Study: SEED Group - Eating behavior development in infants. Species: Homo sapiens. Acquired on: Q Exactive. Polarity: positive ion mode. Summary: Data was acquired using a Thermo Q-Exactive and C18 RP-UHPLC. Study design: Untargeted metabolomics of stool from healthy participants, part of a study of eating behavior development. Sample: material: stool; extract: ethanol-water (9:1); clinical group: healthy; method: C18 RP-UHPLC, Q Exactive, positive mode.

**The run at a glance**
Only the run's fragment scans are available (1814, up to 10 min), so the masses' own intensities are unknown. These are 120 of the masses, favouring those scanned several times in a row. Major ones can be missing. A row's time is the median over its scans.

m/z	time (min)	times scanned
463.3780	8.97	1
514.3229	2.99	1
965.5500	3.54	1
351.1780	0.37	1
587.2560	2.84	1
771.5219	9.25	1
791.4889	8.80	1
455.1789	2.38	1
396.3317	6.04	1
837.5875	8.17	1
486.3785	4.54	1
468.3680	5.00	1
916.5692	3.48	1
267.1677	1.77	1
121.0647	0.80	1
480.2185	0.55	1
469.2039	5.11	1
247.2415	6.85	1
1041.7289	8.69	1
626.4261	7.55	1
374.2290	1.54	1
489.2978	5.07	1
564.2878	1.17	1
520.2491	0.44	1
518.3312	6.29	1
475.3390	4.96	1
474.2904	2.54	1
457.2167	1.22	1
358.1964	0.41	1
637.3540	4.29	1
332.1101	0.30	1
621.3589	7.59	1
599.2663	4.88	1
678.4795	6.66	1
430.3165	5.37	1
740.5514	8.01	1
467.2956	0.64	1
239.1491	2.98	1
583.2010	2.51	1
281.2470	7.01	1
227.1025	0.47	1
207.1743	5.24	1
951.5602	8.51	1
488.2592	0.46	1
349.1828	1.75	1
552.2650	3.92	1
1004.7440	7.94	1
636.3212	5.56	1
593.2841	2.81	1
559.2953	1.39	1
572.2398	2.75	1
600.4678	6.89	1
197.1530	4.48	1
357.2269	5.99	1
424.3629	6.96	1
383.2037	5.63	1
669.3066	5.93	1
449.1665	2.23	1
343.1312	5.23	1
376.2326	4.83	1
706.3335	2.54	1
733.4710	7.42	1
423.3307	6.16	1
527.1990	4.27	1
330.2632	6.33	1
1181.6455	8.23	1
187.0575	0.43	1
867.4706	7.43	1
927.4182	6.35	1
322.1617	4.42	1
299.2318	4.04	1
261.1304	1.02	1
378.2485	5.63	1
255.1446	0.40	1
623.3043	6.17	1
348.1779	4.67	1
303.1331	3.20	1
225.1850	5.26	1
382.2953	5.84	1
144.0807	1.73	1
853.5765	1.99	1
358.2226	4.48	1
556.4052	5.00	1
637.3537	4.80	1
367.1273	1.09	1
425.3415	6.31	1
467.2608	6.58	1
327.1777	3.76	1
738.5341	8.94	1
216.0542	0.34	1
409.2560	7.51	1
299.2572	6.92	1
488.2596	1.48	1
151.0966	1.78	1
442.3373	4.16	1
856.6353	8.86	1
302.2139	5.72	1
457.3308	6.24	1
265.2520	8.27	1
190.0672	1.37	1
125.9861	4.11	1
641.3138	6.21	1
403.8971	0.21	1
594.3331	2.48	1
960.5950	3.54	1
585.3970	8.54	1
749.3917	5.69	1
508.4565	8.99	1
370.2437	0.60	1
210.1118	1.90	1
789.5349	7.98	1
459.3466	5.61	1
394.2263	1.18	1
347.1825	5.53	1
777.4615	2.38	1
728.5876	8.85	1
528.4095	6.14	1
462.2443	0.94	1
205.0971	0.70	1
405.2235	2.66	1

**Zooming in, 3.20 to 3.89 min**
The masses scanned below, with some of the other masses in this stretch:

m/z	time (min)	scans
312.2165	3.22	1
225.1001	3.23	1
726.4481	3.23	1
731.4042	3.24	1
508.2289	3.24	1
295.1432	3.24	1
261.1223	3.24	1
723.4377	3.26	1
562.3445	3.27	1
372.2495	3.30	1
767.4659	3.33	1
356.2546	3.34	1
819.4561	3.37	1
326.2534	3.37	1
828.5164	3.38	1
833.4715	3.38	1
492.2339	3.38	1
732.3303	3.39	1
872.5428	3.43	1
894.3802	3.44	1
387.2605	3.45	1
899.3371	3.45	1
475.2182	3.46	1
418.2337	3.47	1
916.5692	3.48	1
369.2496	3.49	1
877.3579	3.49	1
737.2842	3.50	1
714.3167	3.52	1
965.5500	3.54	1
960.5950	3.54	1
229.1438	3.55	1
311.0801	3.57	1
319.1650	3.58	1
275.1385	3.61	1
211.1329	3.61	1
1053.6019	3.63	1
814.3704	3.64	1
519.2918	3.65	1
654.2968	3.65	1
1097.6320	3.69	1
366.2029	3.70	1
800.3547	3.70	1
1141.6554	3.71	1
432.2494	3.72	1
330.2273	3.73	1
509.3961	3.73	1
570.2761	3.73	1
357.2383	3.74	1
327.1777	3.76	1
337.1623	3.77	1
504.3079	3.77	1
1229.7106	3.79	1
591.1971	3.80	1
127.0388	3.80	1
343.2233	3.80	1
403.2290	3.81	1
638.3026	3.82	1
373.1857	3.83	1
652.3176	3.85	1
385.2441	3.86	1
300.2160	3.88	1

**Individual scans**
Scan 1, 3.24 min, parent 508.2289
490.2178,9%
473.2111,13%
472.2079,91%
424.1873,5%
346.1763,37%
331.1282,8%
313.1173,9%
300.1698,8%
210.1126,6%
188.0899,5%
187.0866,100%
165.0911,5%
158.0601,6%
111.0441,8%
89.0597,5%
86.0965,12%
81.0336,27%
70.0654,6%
Mass differences fit 2 H2O to 472.2079, C6H10O5 to 346.1763. Candidate ion formulas, none certain: C24H34N3O9+ 0.62. If right, neutral C24H33N3O9, [M+H]+. If C24H34N3O9+: fragments: 490.2178 C24H32N3O8+, 472.2079 C24H30N3O7+, 424.1873 C23H26N3O5+, 346.1763 C18H24N3O4+, 331.1282 C17H19N2O5+, 313.1173 C17H17N2O4+, 300.1698 C17H22N3O2+, 210.1126 C11H16NO3+, 187.0866 C11H11N2O+, 165.0911 C10H13O2+, 158.0601 C10H8NO+, 111.0441 C6H7O2+, 89.0597 C4H9O2+, 86.0965 C5H12N+, 81.0336 C5H5O+, 70.0654 C4H8N+.

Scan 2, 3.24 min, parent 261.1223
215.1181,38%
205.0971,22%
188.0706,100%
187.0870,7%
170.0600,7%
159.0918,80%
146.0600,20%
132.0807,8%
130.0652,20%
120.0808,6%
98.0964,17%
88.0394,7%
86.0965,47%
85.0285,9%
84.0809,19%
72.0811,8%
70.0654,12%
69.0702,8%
Level 3: C14H16N2O3 | [M+H]+ | CCC(=O)NC(Cc1c[nH]c2ccccc12)C(=O)O or isomer.
Peak assignments:
  70.0654 C4H8N+
  72.0811 C4H10N+
  84.0809 C5H10N+
  86.0965 C5H12N+
  88.0394 C3H6NO2+
  120.0808 C8H10N+
  130.0652 C9H8N+
  132.0807 C9H10N+
  146.0600 C9H8NO+
  159.0918 C10H11N2+
  170.0600 C11H8NO+ loss of C3H9NO2
  187.0870 C11H11N2O+ loss of C3H6O2
  188.0706 C11H10NO2+ loss of C3H7NO
  205.0971 C11H13N2O2+ loss of C3H4O
  215.1181 C13H15N2O+ loss of CH2O2

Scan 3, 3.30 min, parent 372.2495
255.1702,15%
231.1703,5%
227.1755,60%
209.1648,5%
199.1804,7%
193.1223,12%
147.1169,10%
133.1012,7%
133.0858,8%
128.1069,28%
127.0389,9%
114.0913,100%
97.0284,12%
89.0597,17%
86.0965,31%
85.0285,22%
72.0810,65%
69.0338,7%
Ion C18H34N3O5+, likely [M+H]+ of C18H33N3O5; structure open. (p = 0.94).
Peak assignments:
  69.0338 C4H5O+
  72.0810 C4H10N+
  85.0285 C4H5O2+
  86.0965 C5H12N+
  97.0284 C5H5O2+
  114.0913 C6H12NO+
  127.0389 C6H7O3+
  128.1069 C7H14NO+
  147.1169 C11H15+
  193.1223 C12H17O2+
  199.1804 C11H23N2O+
  209.1648 C12H21N2O+
  227.1755 C12H23N2O2+
  231.1703 C11H23N2O3+
  255.1702 C13H23N2O3+

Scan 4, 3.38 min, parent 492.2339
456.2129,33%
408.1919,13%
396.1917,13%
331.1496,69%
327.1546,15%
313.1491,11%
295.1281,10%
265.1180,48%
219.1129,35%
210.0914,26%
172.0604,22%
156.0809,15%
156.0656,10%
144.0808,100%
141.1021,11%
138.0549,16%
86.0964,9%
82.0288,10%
Ion C24H34N3O8+, likely [M+H]+ of C24H33N3O8; structure open. (p = 0.92).
Peak assignments:
  82.0288 C4H4NO+
  86.0964 C5H12N+
  138.0549 C7H8NO2+
  141.1021 C7H13N2O+
  144.0808 C10H10N+
  156.0656 C7H10NO3+
  156.0809 C11H10N+
  172.0604 C7H10NO4+
  210.0914 C14H12NO+
  219.1129 C12H15N2O2+
  265.1180 C13H17N2O4+
  295.1281 C14H19N2O5+
  327.1546 C15H23N2O6+
  331.1496 C14H23N2O7+
  396.1917 C22H26N3O4+
  408.1919 C23H26N3O4+
  456.2129 C24H30N3O6+ loss of 2 H2O

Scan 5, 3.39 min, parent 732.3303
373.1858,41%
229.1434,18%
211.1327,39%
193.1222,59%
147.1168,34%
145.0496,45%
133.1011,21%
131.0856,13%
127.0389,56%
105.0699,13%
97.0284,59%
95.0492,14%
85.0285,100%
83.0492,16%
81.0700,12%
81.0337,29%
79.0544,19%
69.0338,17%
Ion C30H54NO19+, likely [M+NH4]+ of C30H50O19; structure open. (p = 0.87).
Peak assignments:
  69.0338 C4H5O+
  79.0544 C6H7+
  81.0337 C5H5O+
  81.0700 C6H9+
  83.0492 C5H7O+
  85.0285 C4H5O2+
  95.0492 C6H7O+
  97.0284 C5H5O2+
  105.0699 C8H9+
  127.0389 C6H7O3+
  131.0856 C10H11+
  145.0496 C6H9O4+
  147.1168 C11H15+
  193.1222 C12H17O2+
  211.1327 C12H19O3+
  229.1434 C12H21O4+
  373.1858 C18H29O8+

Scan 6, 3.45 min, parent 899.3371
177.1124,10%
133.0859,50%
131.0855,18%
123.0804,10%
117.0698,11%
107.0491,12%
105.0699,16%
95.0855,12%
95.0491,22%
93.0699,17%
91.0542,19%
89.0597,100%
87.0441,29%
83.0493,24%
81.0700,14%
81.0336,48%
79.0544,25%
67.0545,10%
Tentative composition C36H60NaO24+. Another ion of the same compound would help confirm this. (p = 0.72).
Peak assignments:
  67.0545 C5H7+
  79.0544 C6H7+
  81.0336 C5H5O+
  81.0700 C6H9+
  83.0493 C5H7O+
  87.0441 C4H7O2+
  89.0597 C4H9O2+
  91.0542 C7H7+
  93.0699 C7H9+
  95.0491 C6H7O+
  95.0855 C7H11+
  105.0699 C8H9+
  107.0491 C7H7O+
  117.0698 C9H9+
  123.0804 C8H11O+
  131.0855 C10H11+
  177.1124 C8H17O4+

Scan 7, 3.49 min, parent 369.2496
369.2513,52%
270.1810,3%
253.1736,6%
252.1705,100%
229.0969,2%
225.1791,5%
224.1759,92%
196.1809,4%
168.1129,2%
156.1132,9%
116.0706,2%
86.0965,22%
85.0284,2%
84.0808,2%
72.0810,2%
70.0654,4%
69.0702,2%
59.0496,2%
The ion is C18H33N4O4+. Another ion of the same compound would help confirm this. (p = 0.94).
Peak assignments:
  86.0965 C5H12N+
  156.1132 C7H14N3O+
  196.1809 C11H22N3+
  224.1759 C12H22N3O+
  252.1705 C13H22N3O2+
  369.2513 C18H33N4O4+ precursor

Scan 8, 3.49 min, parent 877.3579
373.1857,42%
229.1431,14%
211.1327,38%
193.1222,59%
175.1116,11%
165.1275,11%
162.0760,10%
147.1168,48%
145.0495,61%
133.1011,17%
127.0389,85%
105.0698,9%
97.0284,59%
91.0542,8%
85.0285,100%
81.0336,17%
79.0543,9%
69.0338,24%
Low-mass fragments fit 165.1275 C11H17O+, 147.1168 C11H15+, 127.0389 C6H7O3+, 105.0698 C8H9+, 97.0284 C5H5O2+, 91.0542 C7H7+, 85.0285 C4H5O2+, 81.0336 C5H5O+, 79.0543 C6H7+, 69.0338 C4H5O+.

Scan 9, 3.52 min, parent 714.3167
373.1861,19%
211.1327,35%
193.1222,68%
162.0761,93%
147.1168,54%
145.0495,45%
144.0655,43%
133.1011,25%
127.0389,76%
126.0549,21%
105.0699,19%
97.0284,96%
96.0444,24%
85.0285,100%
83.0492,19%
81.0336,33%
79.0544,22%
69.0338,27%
Tentative composition C30H52NO18+. (p = 0.76).
Peak assignments:
  69.0338 C4H5O+
  79.0544 C6H7+
  81.0336 C5H5O+
  83.0492 C5H7O+
  85.0285 C4H5O2+
  96.0444 C5H6NO+
  97.0284 C5H5O2+
  105.0699 C8H9+
  126.0549 C6H8NO2+
  127.0389 C6H7O3+
  144.0655 C6H10NO3+
  145.0495 C6H9O4+
  147.1168 C11H15+
  162.0761 C6H12NO4+
  193.1222 C12H17O2+
  211.1327 C12H19O3+
  373.1861 C18H29O8+

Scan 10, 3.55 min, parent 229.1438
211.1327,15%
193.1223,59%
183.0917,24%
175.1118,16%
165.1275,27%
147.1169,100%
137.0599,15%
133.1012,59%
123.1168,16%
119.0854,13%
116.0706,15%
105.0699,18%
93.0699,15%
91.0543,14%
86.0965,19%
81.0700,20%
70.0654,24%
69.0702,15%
Mass differences fit H2O to 211.1327, 2 H2O to 193.1223, 3 H2O to 175.1118, CH2O2 + H2O to 165.1275. Low-mass fragments fit 165.1275 C11H17O+, 123.1168 C9H15+, 93.0699 C7H9+, 86.0965 C5H12N+, 81.0700 C6H9+, 70.0654 C4H8N+, 69.0702 C5H9+. Often a marker: 86.0965 (leucine or isoleucine immonium), 70.0654 (proline immonium); isomers are possible.

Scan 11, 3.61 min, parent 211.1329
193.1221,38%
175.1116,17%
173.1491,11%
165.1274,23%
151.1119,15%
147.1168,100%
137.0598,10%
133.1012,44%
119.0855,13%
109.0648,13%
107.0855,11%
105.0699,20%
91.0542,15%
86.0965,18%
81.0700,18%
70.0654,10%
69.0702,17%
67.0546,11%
Mass differences fit H2O to 193.1221, 2 H2O to 175.1116, CH2O2 to 165.1274, CH2O2 + H2O to 147.1168. Low-mass fragments fit 165.1274 C11H17O+, 151.1119 C10H15O+, 147.1168 C11H15+, 119.0855 C9H11+, 109.0648 C7H9O+, 107.0855 C8H11+, 105.0699 C8H9+, 91.0542 C7H7+, 86.0965 C5H12N+, 81.0700 C6H9+, 69.0702 C5H9+, 67.0546 C5H7+. Often a marker: 86.0965 (leucine or isoleucine immonium); isomers are possible.

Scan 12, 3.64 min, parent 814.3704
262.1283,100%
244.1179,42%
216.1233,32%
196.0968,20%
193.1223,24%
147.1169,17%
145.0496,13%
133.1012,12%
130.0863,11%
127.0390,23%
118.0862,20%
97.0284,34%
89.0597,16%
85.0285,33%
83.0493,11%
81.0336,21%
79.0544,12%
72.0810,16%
Low-mass fragments fit 147.1169 C11H15+, 130.0863 C6H12NO2+, 127.0390 C6H7O3+, 118.0862 C5H12NO2+, 97.0284 C5H5O2+, 89.0597 C4H9O2+, 85.0285 C4H5O2+, 83.0493 C5H7O+, 81.0336 C5H5O+, 79.0544 C6H7+, 72.0810 C4H10N+. Often a marker: 89.0597 (polyethylene glycol unit); isomers are possible.

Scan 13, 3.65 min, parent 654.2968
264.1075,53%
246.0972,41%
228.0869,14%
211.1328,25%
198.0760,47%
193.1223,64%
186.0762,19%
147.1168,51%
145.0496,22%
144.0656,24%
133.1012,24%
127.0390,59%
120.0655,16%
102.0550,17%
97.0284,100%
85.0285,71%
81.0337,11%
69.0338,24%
Tentative composition C28H48NO16+. (p = 0.53).
Peak assignments:
  69.0338 C4H5O+
  81.0337 C5H5O+
  85.0285 C4H5O2+
  97.0284 C5H5O2+
  127.0390 C6H7O3+
  145.0496 C6H9O4+
  147.1168 C11H15+
  186.0762 C8H12NO4+
  193.1223 C12H17O2+
  198.0760 C9H12NO4+
  211.1328 C12H19O3+
  228.0869 C10H14NO5+
  246.0972 C10H16NO6+
  264.1075 C10H18NO7+

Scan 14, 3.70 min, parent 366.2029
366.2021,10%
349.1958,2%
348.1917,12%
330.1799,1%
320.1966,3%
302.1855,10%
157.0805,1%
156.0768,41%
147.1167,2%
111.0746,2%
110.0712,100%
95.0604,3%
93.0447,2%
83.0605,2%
Ion C18H28N3O5+, likely [M+H]+ of C18H27N3O5; structure open. (p = 0.98).
Peak assignments:
  110.0712 C5H8N3+
  156.0768 C6H10N3O2+
  302.1855 C17H24N3O2+ loss of CH2O2 + H2O
  348.1917 C18H26N3O4+ loss of H2O
  366.2021 C18H28N3O5+ precursor

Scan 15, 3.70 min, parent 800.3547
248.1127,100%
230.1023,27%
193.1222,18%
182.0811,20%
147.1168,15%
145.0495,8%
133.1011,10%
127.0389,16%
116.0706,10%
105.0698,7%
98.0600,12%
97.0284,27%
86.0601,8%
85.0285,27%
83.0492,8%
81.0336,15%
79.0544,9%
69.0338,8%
Low-mass fragments fit 147.1168 C11H15+, 127.0389 C6H7O3+, 116.0706 C5H10NO2+, 105.0698 C8H9+, 98.0600 C5H8NO+, 97.0284 C5H5O2+, 86.0601 C4H8NO+, 85.0285 C4H5O2+, 83.0492 C5H7O+, 81.0336 C5H5O+, 79.0544 C6H7+, 69.0338 C4H5O+.

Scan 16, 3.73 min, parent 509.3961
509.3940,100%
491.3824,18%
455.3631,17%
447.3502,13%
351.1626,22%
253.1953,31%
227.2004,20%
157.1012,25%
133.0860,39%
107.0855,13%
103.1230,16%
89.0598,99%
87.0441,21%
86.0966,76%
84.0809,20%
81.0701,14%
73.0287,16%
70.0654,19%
Tentatively Lipstatin, CCCCCC=CCC=CCC(CC1OC(=O)C1CCCCCC)OC(=O)C(CC(C)C)NC=O or a related isomer (C29H49NO5, [M+NH4]+). (p = 0.69).
Peak assignments:
  70.0654 C4H8N+
  73.0287 C3H5O2+
  81.0701 C6H9+
  84.0809 C5H10N+
  86.0966 C5H12N+
  87.0441 C4H7O2+
  103.1230 C5H15N2+
  107.0855 C8H11+
  157.1012 C12H13+
  227.2004 C14H27O2+
  253.1953 C19H25+
  455.3631 C29H47N2O2+ loss of 3 H2O
  491.3824 C29H51N2O4+ loss of H2O
  509.3940 C29H53N2O5+ precursor

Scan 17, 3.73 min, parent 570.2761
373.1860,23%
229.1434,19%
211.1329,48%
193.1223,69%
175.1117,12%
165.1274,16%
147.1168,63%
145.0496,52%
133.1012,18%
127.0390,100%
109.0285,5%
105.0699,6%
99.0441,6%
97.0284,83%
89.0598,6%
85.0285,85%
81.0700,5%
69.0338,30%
Ion C24H44NO14+, likely [M+NH4]+ of C24H40O14; structure open. (p = 0.99).
Peak assignments:
  69.0338 C4H5O+
  81.0700 C6H9+
  85.0285 C4H5O2+
  89.0598 C4H9O2+
  97.0284 C5H5O2+
  99.0441 C5H7O2+
  105.0699 C8H9+
  109.0285 C6H5O2+
  127.0390 C6H7O3+
  145.0496 C6H9O4+
  147.1168 C11H15+
  165.1274 C11H17O+
  175.1117 C12H15O+
  193.1223 C12H17O2+
  211.1329 C12H19O3+
  229.1434 C12H21O4+
  373.1860 C18H29O8+

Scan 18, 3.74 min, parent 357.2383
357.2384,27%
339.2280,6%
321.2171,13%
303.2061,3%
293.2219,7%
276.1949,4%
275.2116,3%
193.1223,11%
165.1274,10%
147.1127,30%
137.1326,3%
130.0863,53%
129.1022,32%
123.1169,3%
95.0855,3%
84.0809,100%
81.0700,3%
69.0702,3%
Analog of FA 10:1 amide of lysine; mass difference +58.0055, +C2H2O2. So [M+H]+ of C18H32N2O5. Treat the relationship as a lead only.
Peak assignments:
  69.0702 C5H9+
  81.0700 C6H9+
  84.0809 C5H10N+
  129.1022 C6H13N2O+
  130.0863 C6H12NO2+
  147.1127 C6H15N2O2+
  193.1223 C12H17O2+
  321.2171 C18H29N2O3+ loss of 2 H2O
  339.2280 C18H31N2O4+ loss of H2O
  357.2384 C18H33N2O5+ precursor

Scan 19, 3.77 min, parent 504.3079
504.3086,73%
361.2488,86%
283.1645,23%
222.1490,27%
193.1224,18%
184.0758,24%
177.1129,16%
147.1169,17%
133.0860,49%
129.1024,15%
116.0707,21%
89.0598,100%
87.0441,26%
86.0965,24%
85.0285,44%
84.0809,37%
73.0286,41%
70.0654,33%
Candidate ion formulas, none certain: C25H47NO7P+ 0.58. If right, neutral C25H46NO7P, [M+H]+. If C25H47NO7P+: fragments: 361.2488 C19H38O4P+, 222.1490 C13H20NO2+, 193.1224 C12H17O2+, 184.0758 C12H10NO+, 147.1169 C11H15+, 116.0707 C5H10NO2+, 87.0441 C4H7O2+, 86.0965 C5H12N+, 85.0285 C4H5O2+, 84.0809 C5H10N+, 73.0286 C3H5O2+, 70.0654 C4H8N+.

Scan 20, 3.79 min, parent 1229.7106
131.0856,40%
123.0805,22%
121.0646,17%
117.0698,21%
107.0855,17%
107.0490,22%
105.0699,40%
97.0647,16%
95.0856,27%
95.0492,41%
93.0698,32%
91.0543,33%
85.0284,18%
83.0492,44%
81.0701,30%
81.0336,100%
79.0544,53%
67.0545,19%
Ion C56H109O28+, likely [2M+H]+ of C28H54O14; structure open. Another ion of the same compound would help confirm this. (p = 0.89).
Peak assignments:
  67.0545 C5H7+
  79.0544 C6H7+
  81.0336 C5H5O+
  81.0701 C6H9+
  83.0492 C5H7O+
  85.0284 C4H5O2+
  91.0543 C7H7+
  93.0698 C7H9+
  95.0492 C6H7O+
  95.0856 C7H11+
  97.0647 C6H9O+
  105.0699 C8H9+
  107.0490 C7H7O+
  107.0855 C8H11+
  117.0698 C9H9+
  121.0646 C8H9O+
  123.0805 C8H11O+
  131.0856 C10H11+

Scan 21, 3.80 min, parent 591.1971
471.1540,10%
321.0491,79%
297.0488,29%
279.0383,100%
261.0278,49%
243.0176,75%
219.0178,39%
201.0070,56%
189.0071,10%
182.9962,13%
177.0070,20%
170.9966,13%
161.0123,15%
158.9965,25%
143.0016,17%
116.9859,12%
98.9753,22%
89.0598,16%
Low-mass fragments fit 89.0598 C4H9O2+. Often a marker: 89.0598 (polyethylene glycol unit); isomers are possible.

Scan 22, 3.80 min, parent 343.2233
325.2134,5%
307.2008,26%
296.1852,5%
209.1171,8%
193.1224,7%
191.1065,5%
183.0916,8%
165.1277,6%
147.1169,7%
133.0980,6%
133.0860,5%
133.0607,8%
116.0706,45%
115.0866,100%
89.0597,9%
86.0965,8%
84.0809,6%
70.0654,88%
Ion C17H31N2O5+, likely [M+H]+ of C17H30N2O5; structure open. (p = 0.98).
Peak assignments:
  70.0654 C4H8N+
  84.0809 C5H10N+
  86.0965 C5H12N+
  115.0866 C5H11N2O+
  116.0706 C5H10NO2+
  133.0607 C4H9N2O3+
  147.1169 C11H15+
  165.1277 C11H17O+
  183.0916 C12H11N2+
  193.1224 C12H17O2+
  209.1171 C12H17O3+
  296.1852 C16H26NO4+ loss of CH5NO
  307.2008 C17H27N2O3+ loss of 2 H2O
  325.2134 C17H29N2O4+ loss of H2O

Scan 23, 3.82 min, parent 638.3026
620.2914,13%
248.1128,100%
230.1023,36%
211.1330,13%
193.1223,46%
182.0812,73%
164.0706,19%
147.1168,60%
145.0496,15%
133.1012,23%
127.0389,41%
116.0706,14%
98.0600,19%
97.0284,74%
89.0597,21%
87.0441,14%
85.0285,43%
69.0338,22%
Mass differences fit H2O to 620.2914. Candidate ion formulas, none certain: C28H48NO15+ 0.82. If C28H48NO15+: assigned product ions: 620.2914 C28H46NO14+, 248.1128 C10H18NO6+, 230.1023 C10H16NO5+, 211.1330 C12H19O3+, 193.1223 C12H17O2+, 182.0812 C9H12NO3+, 164.0706 C9H10NO2+, 147.1168 C11H15+, 145.0496 C6H9O4+, 127.0389 C6H7O3+, 116.0706 C5H10NO2+, 98.0600 C5H8NO+, 97.0284 C5H5O2+, 89.0597 C4H9O2+, 87.0441 C4H7O2+, 85.0285 C4H5O2+, 69.0338 C4H5O+.

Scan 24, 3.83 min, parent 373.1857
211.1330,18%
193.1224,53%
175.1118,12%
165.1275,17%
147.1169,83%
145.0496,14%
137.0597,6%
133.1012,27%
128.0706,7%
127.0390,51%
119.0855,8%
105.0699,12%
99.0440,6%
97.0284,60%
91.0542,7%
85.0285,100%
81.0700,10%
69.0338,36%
The ion is C18H29O8+. (p = 0.99).
Peak assignments:
  69.0338 C4H5O+
  81.0700 C6H9+
  85.0285 C4H5O2+
  91.0542 C7H7+
  97.0284 C5H5O2+
  99.0440 C5H7O2+
  105.0699 C8H9+
  119.0855 C9H11+
  127.0390 C6H7O3+
  137.0597 C8H9O2+
  145.0496 C6H9O4+
  147.1169 C11H15+
  165.1275 C11H17O+
  175.1118 C12H15O+
  193.1224 C12H17O2+
  211.1330 C12H19O3+

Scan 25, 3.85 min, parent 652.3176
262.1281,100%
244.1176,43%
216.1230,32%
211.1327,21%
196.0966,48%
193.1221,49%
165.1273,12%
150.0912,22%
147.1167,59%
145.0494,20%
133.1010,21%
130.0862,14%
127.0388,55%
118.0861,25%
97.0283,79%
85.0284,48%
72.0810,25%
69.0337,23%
Ion C29H50NO15+, likely [M+H]+ of C29H49NO15; structure open. (p = 0.85).
Peak assignments:
  69.0337 C4H5O+
  72.0810 C4H10N+
  85.0284 C4H5O2+
  97.0283 C5H5O2+
  118.0861 C5H12NO2+
  127.0388 C6H7O3+
  130.0862 C6H12NO2+
  145.0494 C6H9O4+
  147.1167 C11H15+
  150.0912 C9H12NO+
  165.1273 C11H17O+
  193.1221 C12H17O2+
  196.0966 C10H14NO3+
  211.1327 C12H19O3+
  216.1230 C10H18NO4+
  244.1176 C11H18NO5+
  262.1281 C11H20NO6+

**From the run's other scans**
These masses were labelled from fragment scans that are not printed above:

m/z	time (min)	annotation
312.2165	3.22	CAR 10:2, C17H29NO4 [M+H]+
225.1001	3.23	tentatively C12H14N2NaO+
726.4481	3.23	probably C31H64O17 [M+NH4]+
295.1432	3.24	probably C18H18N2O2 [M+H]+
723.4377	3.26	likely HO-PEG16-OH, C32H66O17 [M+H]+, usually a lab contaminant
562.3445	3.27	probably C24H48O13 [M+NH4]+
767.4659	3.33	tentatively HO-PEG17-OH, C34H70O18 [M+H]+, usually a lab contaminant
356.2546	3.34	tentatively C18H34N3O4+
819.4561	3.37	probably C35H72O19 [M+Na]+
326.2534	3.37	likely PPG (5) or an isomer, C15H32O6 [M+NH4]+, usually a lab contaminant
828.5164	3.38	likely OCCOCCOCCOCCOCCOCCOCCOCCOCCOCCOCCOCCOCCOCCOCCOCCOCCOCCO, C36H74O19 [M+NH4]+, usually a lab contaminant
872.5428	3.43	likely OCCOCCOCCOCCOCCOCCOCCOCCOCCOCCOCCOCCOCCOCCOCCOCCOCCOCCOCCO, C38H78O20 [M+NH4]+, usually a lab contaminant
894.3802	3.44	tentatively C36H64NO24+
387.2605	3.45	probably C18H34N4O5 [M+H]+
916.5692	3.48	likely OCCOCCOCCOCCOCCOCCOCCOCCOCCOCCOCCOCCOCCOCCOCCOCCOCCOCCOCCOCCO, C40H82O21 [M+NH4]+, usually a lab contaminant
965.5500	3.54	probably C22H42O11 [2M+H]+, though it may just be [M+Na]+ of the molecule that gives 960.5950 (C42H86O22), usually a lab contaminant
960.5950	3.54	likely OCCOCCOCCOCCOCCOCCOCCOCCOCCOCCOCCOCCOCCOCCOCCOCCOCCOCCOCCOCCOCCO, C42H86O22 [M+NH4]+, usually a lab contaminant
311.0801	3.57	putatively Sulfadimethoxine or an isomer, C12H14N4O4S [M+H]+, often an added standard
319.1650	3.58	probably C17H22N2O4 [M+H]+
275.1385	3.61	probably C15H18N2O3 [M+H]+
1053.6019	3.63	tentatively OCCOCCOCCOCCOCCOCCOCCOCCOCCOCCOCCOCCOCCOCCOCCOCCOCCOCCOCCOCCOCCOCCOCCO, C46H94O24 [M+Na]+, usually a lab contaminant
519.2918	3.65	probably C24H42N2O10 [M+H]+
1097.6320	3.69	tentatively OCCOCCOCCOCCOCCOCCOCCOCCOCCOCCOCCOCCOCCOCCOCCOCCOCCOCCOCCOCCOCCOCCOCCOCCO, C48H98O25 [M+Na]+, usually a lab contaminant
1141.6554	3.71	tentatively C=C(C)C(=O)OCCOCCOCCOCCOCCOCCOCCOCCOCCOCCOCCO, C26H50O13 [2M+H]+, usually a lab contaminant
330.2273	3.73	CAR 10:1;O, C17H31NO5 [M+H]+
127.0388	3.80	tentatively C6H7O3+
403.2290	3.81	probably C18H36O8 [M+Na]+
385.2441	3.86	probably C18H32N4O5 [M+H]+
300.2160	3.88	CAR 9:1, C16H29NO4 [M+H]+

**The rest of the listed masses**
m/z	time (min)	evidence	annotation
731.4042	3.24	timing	probably [M+Na]+ of the molecule that gives 726.4481 (C31H64O17)
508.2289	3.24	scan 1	not assigned
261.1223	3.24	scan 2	tentatively CCC(=O)NC(Cc1c[nH]c2ccccc12)C(=O)O or an isomer, C14H16N2O3 [M+H]+
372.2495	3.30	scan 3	probably C18H33N3O5 [M+H]+
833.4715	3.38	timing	probably [M+Na]+ of the molecule that gives 828.5164 (C36H74O19), usually a lab contaminant
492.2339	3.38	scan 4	probably C24H33N3O8 [M+H]+
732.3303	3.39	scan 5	probably C30H50O19 [M+NH4]+
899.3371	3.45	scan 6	tentatively C36H60NaO24+
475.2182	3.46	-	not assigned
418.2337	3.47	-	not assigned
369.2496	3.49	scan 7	probably C18H33N4O4+
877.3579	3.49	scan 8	not assigned
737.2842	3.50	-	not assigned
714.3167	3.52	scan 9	tentatively C30H52NO18+
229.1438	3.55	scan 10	not assigned
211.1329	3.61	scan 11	not assigned
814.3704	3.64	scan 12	not assigned
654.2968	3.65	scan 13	tentatively C28H48NO16+
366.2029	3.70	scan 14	probably C18H27N3O5 [M+H]+
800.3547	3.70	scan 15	not assigned
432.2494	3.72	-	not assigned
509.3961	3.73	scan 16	tentatively Lipstatin or an isomer, C29H49NO5 [M+NH4]+
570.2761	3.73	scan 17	probably C24H40O14 [M+NH4]+
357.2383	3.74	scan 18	probably C18H32N2O5 [M+H]+
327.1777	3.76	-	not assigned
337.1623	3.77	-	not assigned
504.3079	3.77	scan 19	not assigned
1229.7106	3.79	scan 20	probably C28H54O14 [2M+H]+
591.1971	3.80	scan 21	not assigned
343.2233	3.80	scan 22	probably C17H30N2O5 [M+H]+
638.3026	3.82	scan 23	not assigned
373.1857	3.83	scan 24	C18H29O8+
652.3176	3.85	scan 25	probably C29H49NO15 [M+H]+

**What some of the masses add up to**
- At 3.23 min, 2 masses probably come from one molecule, C31H64O17: 726.4481 [M+NH4]+ and 731.4042 [M+Na]+.
- At 3.38 min, 2 masses probably come from one molecule, likely OCCOCCOCCOCCOCCOCCOCCOCCOCCOCCOCCOCCOCCOCCOCCOCCOCCOCCO (C36H74O19), usually a lab contaminant: 828.5164 [M+NH4]+ and 833.4715 [M+Na]+.